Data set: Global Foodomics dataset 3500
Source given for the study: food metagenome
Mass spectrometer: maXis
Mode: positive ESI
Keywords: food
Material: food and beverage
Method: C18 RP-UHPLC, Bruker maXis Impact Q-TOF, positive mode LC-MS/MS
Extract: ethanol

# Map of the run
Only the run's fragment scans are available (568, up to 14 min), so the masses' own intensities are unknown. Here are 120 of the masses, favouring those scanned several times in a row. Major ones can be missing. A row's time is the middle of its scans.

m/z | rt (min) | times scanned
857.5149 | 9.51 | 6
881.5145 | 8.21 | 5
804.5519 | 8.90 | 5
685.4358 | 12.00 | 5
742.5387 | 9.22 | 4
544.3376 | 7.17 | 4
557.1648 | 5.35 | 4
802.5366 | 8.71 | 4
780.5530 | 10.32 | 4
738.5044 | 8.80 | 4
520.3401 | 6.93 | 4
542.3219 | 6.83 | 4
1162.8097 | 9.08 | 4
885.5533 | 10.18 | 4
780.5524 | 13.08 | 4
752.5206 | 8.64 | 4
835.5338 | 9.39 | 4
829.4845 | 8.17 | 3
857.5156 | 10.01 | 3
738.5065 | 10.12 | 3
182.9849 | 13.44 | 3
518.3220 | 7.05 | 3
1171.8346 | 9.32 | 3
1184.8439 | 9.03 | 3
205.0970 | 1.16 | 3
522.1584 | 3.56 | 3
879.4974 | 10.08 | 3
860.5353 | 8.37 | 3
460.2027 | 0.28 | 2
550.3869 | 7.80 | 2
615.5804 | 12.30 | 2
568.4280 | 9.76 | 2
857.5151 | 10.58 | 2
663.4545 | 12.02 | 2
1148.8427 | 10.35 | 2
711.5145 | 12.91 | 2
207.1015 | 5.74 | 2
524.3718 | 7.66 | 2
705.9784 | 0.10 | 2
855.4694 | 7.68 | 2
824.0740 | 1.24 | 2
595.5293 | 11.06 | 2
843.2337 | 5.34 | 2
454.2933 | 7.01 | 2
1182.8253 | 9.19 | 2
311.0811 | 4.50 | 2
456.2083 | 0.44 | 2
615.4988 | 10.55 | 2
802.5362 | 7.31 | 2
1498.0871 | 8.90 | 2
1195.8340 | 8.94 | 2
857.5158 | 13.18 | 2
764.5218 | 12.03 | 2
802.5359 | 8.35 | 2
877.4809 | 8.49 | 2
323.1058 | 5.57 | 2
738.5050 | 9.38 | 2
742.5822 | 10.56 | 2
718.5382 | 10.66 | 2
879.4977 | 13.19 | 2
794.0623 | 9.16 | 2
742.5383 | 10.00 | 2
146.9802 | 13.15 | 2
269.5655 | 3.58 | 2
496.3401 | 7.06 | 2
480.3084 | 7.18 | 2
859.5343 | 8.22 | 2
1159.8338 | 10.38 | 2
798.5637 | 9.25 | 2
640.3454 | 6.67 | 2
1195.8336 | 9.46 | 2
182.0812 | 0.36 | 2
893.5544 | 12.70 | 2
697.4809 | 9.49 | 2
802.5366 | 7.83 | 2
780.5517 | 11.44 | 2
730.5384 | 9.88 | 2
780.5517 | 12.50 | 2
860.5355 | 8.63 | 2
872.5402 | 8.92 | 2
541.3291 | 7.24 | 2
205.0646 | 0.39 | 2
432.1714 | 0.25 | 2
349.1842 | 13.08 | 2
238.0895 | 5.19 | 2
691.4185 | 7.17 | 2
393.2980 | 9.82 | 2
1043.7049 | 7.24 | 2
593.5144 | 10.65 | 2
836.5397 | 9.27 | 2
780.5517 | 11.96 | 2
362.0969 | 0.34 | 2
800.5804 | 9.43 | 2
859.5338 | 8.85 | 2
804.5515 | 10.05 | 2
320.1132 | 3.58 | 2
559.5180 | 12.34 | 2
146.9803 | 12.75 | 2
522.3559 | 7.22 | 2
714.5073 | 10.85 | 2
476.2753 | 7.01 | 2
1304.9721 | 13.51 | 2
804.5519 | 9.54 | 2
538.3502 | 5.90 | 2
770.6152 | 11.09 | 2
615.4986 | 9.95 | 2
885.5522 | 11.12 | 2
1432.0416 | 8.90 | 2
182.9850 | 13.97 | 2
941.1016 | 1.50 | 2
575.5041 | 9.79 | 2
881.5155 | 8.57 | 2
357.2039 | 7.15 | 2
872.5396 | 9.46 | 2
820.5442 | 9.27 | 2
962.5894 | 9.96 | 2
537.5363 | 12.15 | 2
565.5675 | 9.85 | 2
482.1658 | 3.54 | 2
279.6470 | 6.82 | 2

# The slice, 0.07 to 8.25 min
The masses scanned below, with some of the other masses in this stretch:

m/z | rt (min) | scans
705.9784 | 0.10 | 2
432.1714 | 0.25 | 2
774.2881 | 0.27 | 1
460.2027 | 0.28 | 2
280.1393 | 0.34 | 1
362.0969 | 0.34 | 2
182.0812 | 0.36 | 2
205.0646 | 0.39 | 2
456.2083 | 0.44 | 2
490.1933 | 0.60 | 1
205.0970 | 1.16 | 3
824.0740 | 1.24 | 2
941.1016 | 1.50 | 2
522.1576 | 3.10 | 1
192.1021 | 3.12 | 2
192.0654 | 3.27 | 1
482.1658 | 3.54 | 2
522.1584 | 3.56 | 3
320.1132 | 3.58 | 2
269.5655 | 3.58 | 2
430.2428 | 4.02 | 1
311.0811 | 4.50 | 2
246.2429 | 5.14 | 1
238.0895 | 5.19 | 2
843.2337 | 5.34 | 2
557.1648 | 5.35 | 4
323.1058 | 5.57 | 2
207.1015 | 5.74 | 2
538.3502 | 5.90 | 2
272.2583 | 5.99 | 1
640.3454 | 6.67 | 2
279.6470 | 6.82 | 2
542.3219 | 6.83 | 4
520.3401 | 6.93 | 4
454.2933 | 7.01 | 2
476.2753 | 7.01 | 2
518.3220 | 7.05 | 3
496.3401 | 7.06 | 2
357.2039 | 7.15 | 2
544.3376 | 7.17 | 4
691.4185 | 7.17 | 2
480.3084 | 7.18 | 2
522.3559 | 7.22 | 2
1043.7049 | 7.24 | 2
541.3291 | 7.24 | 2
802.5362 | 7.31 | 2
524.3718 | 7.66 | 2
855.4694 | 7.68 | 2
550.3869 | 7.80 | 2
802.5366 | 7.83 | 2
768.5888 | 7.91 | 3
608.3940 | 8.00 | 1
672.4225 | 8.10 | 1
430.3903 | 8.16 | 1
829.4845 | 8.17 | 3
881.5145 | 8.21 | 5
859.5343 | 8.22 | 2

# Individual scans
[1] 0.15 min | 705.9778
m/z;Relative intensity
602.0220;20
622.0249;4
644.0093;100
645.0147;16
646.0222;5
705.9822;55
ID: Not annotated.

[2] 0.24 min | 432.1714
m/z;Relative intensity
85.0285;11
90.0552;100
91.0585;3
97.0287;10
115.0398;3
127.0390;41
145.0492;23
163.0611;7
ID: Low-mass fragments fit 127.0390 C6H7O3+, 97.0287 C5H5O2+, 90.0552 C3H8NO2+, 85.0285 C4H5O2+.

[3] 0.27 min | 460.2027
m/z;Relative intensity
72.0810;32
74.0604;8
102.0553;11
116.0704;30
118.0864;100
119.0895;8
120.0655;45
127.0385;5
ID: Ion formula probably C17H34NO13+. This ion alone may not settle the call.
Assigned peaks: 72.0810 C4H10N+ | 74.0604 C3H8NO+ | 102.0553 C4H8NO2+ | 116.0704 C5H10NO2+ | 118.0864 C5H12NO2+ | 120.0655 C4H10NO3+ | 127.0385 C6H7O3+

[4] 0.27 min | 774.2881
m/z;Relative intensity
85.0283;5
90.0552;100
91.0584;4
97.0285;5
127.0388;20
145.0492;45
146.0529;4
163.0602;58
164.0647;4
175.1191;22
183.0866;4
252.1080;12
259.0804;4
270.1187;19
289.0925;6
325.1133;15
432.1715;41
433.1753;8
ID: Low-mass fragments fit 163.0602 C6H11O5+, 127.0388 C6H7O3+, 90.0552 C3H8NO2+, 85.0283 C4H5O2+.

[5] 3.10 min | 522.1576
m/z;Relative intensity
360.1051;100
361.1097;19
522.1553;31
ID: Likely formula C22H29NO12 ([M+Na]+, ion C22H29NNaO12+).
Possible structures for C22H29NO12 [M+Na]+ (probability): O=C(Cc1c[nH]c2ccccc12)OC1C(O)C(O)C(O)C(OC2OC(CO)C(O)C(O)C2O)C1O 0.08 | O=C(Cc1c[nH]c2ccccc12)OC1C(OC2(CO)OC(CO)C(O)C2O)OC(CO)C(O)C1O (in silico) 0.05 | O=C(Cc1c[nH]c2ccccc12)OCC1OC(OC2(CO)OC(CO)C(O)C2O)C(O)C(O)C1O 0.05 | something else 0.82
Assigned peaks: 360.1051 C16H19NNaO7+ | 522.1553 C22H29NNaO12+ precursor

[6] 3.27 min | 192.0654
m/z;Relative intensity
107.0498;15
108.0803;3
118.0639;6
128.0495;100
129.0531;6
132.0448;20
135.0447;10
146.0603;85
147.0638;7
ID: [M+H]+ of C10H9NO3, probably (2-oxo-2,3-dihydro-1H-indol-3-yl)acetic acid, O=C(O)CC1C(O)=Nc2ccccc21. Class: Indoles and derivatives.
Possible structures for C10H9NO3 [M+H]+ (probability): (2-oxo-2,3-dihydro-1H-indol-3-yl)acetic acid, O=C(O)CC1C(O)=Nc2ccccc21 0.87 | something else 0.13
Assigned peaks: 107.0498 C7H7O+ | 128.0495 C9H6N+ | 132.0448 C8H6NO+ from *C1C(O)=Nc2ccccc21 | 135.0447 C8H7O2+ | 146.0603 C9H8NO+

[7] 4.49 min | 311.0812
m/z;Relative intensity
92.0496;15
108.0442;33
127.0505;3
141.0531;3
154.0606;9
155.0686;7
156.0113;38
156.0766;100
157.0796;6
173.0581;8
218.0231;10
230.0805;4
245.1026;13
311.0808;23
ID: [M+H]+ of C12H14N4O4S, probably Sulfadimethoxine, COc1cc(NS(=O)(=O)c2ccc(N)cc2)nc(OC)n1. Class: Benzene and substituted derivatives.
Possible structures for C12H14N4O4S [M+H]+ (probability): Sulfadimethoxine, COc1cc(NS(=O)(=O)c2ccc(N)cc2)nc(OC)n1 0.79 | sulphamoprine, COc1cc(OC)nc(NS(=O)(=O)c2ccc(N)cc2)n1 0.09 | Sulfadoxine, COc1ncnc(NS(=O)(=O)c2ccc(N)cc2)c1OC 0.05 | something else 0.07
Assigned peaks: 92.0496 C6H6N+ from *c1ccc(N)cc1 | 108.0442 C6H6NO+ | 154.0606 C6H8N3O2+ from *Nc1cc(OC)nc(OC)n1 | 156.0113 C6H6NO2S+ from *S(=O)(=O)c1ccc(N)cc1 | 156.0766 C6H10N3O2+ from *Nc1cc(OC)nc(OC)n1 | 218.0231 C6H8N3O4S+ from *S(=O)(=O)Nc1cc(OC)nc(OC)n1 | 245.1026 C12H13N4O2+ | 311.0808 C12H15N4O4S+ precursor

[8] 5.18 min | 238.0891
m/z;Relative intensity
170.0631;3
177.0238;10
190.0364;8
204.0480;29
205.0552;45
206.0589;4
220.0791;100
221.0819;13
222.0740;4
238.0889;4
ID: Ion formula probably C12H16NO2S+.
Assigned peaks: 177.0238 C9H7NOS+• | 204.0480 C11H10NOS+ | 205.0552 C11H11NOS+• | 220.0791 C12H14NOS+ | 238.0889 C12H16NO2S+ precursor

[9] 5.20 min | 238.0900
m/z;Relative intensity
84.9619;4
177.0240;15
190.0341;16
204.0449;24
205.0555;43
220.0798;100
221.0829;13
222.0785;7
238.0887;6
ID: Ion formula probably C12H16NO2S+.
Assigned peaks: 177.0240 C9H7NOS+• | 205.0555 C11H11NOS+• | 220.0798 C12H14NOS+ | 238.0887 C12H16NO2S+ precursor

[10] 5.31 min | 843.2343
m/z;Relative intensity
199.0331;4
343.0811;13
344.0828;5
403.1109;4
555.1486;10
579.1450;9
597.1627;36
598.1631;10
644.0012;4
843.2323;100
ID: Tentatively COc1cc(C=CC(=O)OCC2OC(COC(C)=O)(OC3OC(COC(C)=O)C(O)C(O)C3OC(C)=O)C(OC(=O)C=Cc3ccc(O)c(OC)c3)C2O)ccc1O or a related isomer (C38H44O20, [M+Na]+). Class: Carboxylic acids and derivatives.
Possible structures for C38H44O20 [M+Na]+ (probability): COc1cc(C=CC(=O)OCC2OC(COC(C)=O)(OC3OC(COC(C)=O)C(O)C(O)C3OC(C)=O)C(OC(=O)C=Cc3ccc(O)c(OC)c3)C2O)ccc1O 0.08 | COc1cc(C=CC(=O)OCC2OC(CO)(OC3OC(COC(C)=O)C(O)C(O)C3OC(C)=O)C(OC(=O)C=Cc3ccc(O)c(OC)c3)C2OC(C)=O)ccc1O (in silico) 0.06 | COc1cc(C=CC(=O)OCC2OC(CO)(OC3OC(COC(C)=O)C(O)C(OC(C)=O)C3O)C(OC(=O)C=Cc3ccc(O)c(OC)c3)C2OC(C)=O)ccc1O (in silico) 0.03 | something else 0.83
Assigned peaks: 343.0811 C18H15O7+ | 579.1450 C28H28NaO12+ | 843.2323 C38H44NaO20+ precursor

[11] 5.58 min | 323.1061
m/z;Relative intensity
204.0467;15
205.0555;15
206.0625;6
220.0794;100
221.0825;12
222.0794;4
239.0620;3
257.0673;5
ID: Likely formula C15H18N2O4S ([M+H]+, ion C15H19N2O4S+).
Assigned peaks: 205.0555 C11H11NOS+• | 206.0625 C11H12NOS+ | 220.0794 C12H14NOS+

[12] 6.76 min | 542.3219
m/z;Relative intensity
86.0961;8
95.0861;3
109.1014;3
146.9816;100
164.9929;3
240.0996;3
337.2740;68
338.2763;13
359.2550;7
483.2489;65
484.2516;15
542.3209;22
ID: Likely formula C26H50NO7P ([M+Na]+, ion C26H50NNaO7P+). Class: Glycerophospholipids.
Assigned peaks: 86.0961 C5H12N+ | 146.9816 C2H5NaO4P+ | 337.2740 C21H37O3+ | 359.2550 C21H36NaO3+ | 483.2489 C23H41NaO7P+ | 542.3209 C26H50NNaO7P+ precursor

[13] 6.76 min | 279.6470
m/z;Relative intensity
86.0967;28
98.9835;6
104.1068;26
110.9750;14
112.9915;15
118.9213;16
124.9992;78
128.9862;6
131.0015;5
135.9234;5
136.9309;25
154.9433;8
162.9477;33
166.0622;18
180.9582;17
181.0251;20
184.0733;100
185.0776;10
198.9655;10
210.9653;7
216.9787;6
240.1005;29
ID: Reads as inorganic or metal-containing ion. This scan alone may not settle the call.

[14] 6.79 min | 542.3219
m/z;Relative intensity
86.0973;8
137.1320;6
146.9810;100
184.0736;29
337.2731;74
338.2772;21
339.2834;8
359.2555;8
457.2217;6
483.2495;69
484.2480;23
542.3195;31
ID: Likely formula C26H50NO7P ([M+Na]+, ion C26H50NNaO7P+). Class: Glycerophospholipids.
Assigned peaks: 86.0973 C5H12N+ | 137.1320 C10H17+ | 146.9810 C2H5NaO4P+ | 337.2731 C21H37O3+ | 359.2555 C21H36NaO3+ | 483.2495 C23H41NaO7P+ | 542.3195 C26H50NNaO7P+ precursor

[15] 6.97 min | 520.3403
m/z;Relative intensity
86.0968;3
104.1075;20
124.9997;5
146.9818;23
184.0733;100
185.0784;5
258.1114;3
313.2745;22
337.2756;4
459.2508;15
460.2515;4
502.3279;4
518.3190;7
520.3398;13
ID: Tentatively the lipid LPC 18:2 (C26H50NO7P, [M+H]+).
Assigned peaks: 104.1075 C5H14NO+ | 124.9997 C2H6O4P+ | 313.2745 C19H37O3+ | 520.3398 C26H51NO7P+ precursor

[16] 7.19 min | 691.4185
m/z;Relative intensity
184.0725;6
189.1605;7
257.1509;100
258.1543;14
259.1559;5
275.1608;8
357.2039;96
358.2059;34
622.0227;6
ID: Ion formula probably C40H60NaO8+. Class: Prenol lipids.
Assigned peaks: 257.1509 C15H22NaO2+ | 275.1608 C15H24NaO3+ | 357.2039 C20H30NaO4+

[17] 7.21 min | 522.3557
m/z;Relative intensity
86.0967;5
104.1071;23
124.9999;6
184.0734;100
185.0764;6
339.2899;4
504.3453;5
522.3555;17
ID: Level 3: LPC 18:1 | C26H52NO7P | [M+H]+. The chain is known only by its carbons and double bonds.
Assigned peaks: 86.0967 C5H12N+ | 104.1071 C5H14NO+ | 124.9999 C2H6O4P+ | 504.3453 C26H51NO6P+ | 522.3555 C26H53NO7P+ precursor

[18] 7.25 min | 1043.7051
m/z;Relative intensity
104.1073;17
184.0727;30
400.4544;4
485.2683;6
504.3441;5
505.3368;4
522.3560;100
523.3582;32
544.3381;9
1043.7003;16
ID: Appears at about the same time as scan 17, and the two masses fit one molecule, C26H52NO7P, as [M+H]+ there and [2M+H]+ here. That would make the ion C52H105N2O14P2+.

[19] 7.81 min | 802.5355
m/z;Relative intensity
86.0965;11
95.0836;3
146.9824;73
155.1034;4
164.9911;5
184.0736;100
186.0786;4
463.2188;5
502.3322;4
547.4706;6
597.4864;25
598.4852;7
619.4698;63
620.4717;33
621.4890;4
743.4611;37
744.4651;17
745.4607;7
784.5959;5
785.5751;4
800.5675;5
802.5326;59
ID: Ion formula C44H78NNaO8P+; adduct and structure open. Class: Glycerophospholipids. This scan alone may not settle the call.
Assigned peaks: 86.0965 C5H12N+ | 146.9824 C2H5NaO4P+ | 155.1034 C7H16NaO2+ | 621.4890 C41H65O4+ | 743.4611 C41H69NaO8P+ | 802.5326 C44H78NNaO8P+ precursor

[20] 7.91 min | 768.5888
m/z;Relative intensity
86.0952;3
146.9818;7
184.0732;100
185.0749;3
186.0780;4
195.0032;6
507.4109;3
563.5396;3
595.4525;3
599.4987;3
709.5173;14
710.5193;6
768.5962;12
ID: Ion formula probably C44H83NO7P+. This ion alone may not settle the call.
Assigned peaks: 709.5173 C41H74O7P+ | 768.5962 C44H83NO7P+ precursor

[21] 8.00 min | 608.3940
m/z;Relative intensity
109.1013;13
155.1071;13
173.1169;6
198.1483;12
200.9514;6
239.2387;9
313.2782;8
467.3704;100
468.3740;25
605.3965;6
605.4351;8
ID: Low-mass fragments fit 155.1071 C9H15O2+, 109.1013 C8H13+.

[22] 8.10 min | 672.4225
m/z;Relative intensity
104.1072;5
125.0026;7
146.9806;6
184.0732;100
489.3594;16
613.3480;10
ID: Ion formula probably C33H64NNaO9P+.
Assigned peaks: 104.1072 C5H14NO+ | 489.3594 C30H49O5+ | 613.3480 C30H55NaO9P+

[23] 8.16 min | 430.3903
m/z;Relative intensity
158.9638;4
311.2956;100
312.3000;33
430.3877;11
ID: Tentatively bis(2-hydroxyethyl)-methyl-(2-octadecanoyloxyethyl)azanium, CCCCCCCCCCCCCCCCCC(=O)OCC[N+](C)(CCO)CCO or a related isomer (C25H52NO4, [M]+).
Assigned peaks: 311.2956 C20H39O2+ | 430.3877 C25H52NO4+ precursor

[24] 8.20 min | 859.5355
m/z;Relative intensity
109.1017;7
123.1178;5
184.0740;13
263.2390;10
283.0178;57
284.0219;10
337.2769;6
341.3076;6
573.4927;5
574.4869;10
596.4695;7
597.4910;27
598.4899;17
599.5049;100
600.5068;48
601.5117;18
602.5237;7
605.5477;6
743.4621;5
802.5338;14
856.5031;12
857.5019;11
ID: Likely formula C45H79O13P ([M+H]+, ion C45H80O13P+).

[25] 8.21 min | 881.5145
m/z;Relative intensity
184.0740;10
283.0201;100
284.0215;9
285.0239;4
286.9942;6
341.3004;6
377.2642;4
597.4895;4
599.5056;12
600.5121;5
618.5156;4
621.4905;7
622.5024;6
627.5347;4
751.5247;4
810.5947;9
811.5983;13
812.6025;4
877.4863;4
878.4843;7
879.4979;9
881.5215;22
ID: Elutes with scan 24, and the two masses fit one molecule, C45H79O13P, as [M+H]+ there and [M+Na]+ here. Tentatively the lipid PI 36:4 (C45H79O13P, [M+Na]+). This ion alone may not settle the call.
Assigned peaks: 597.4895 C39H65O4+ | 599.5056 C39H67O4+ | 881.5215 C45H79NaO13P+ precursor

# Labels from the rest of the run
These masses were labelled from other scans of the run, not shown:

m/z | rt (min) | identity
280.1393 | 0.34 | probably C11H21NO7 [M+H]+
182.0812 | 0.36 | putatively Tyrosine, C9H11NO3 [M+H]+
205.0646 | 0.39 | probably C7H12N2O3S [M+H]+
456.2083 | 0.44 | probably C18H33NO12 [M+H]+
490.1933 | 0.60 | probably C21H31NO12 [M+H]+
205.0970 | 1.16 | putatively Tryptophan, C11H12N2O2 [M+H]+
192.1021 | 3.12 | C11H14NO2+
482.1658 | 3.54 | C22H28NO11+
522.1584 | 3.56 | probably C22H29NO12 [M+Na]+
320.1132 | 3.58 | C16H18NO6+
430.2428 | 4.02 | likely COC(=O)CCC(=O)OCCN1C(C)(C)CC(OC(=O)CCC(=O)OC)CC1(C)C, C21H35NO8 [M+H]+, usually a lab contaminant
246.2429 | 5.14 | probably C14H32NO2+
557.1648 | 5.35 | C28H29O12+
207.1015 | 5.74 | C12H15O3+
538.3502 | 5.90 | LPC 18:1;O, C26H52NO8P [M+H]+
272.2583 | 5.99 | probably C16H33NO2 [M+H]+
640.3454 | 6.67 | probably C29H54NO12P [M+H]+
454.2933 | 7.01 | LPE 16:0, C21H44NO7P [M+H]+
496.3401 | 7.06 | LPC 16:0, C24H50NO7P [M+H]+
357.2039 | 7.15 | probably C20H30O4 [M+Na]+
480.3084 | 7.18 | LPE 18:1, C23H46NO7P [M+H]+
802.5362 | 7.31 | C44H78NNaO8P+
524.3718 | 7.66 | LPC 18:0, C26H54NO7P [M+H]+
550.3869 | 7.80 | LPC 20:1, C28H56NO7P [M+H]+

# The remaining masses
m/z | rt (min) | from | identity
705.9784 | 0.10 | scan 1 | unassigned
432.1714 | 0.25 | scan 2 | unassigned
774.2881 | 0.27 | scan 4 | unassigned
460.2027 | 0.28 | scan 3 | tentatively C17H34NO13+
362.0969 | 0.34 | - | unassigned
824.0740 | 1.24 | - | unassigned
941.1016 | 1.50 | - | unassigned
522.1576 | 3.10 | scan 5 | probably C22H29NO12 [M+Na]+
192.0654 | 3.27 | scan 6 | likely (2-oxo-2,3-dihydro-1H-indol-3-yl)acetic acid, C10H9NO3 [M+H]+
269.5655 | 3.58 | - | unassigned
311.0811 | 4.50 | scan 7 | likely Sulfadimethoxine, C12H14N4O4S [M+H]+, often an added standard
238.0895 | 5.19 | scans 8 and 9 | tentatively C12H16NO2S+
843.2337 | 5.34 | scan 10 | tentatively COc1cc(C=CC(=O)OCC2OC(COC(C)=O)(OC3OC(COC(C)=O)C(O)C(O)C3OC(C)=O)C(OC(=O)C=Cc3ccc(O)c(OC)c3)C2O)ccc1O or an isomer, C38H44O20 [M+Na]+
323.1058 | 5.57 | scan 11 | probably C15H18N2O4S [M+H]+
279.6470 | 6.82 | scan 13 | probably an inorganic or metal-containing ion
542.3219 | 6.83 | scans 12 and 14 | probably C26H50NO7P [M+Na]+
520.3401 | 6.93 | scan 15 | tentatively LPC 18:2, C26H50NO7P [M+H]+
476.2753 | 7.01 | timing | probably [M+Na]+ of the molecule that gives 454.2933 (LPE 16:0)
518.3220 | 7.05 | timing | probably [M+Na]+ of the molecule that gives 496.3401 (LPC 16:0)
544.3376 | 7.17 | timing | probably [M+Na]+ of the molecule that gives 522.3559 (LPC 18:1)
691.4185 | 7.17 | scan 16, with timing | probably [2M+Na]+ of the molecule that gives 357.2039 (C20H30O4)
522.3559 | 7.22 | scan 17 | LPC 18:1, C26H52NO7P [M+H]+
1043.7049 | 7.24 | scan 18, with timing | probably [2M+H]+ of the molecule that gives 522.3559 (LPC 18:1)
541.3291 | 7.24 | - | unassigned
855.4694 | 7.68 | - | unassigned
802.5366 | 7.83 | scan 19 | probably C44H78NNaO8P+
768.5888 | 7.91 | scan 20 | tentatively C44H83NO7P+
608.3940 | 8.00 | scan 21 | unassigned
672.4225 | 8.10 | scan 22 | tentatively C33H64NNaO9P+
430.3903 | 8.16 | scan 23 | tentatively bis(2-hydroxyethyl)-methyl-(2-octadecanoyloxyethyl)azanium or an isomer, C25H52NO4 [M]+, usually a lab contaminant
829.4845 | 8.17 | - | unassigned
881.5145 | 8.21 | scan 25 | tentatively PI 36:4, C45H79O13P [M+Na]+
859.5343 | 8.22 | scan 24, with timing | probably [M+H]+ of the molecule that gives 881.5145 (tentatively PI 36:4)

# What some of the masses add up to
- At 7.01 min, 2 masses probably come from one molecule, LPE 16:0 (C21H44NO7P): 454.2933 [M+H]+ and 476.2753 [M+Na]+.
- At 7.06 min, 2 masses probably come from one molecule, LPC 16:0 (C24H50NO7P): 496.3401 [M+H]+ and 518.3220 [M+Na]+.
- At 7.15 min, 2 masses probably come from one molecule, C20H30O4: 357.2039 [M+Na]+ and 691.4185 [2M+Na]+.
- At 7.22 min, 3 masses probably come from one molecule, LPC 18:1 (C26H52NO7P): 522.3559 [M+H]+, 544.3376 [M+Na]+ and 1043.7049 [2M+H]+.
- At 8.21 min, 2 masses probably come from one molecule, tentatively PI 36:4 (C45H79O13P): 881.5145 [M+Na]+ and 859.5343 [M+H]+.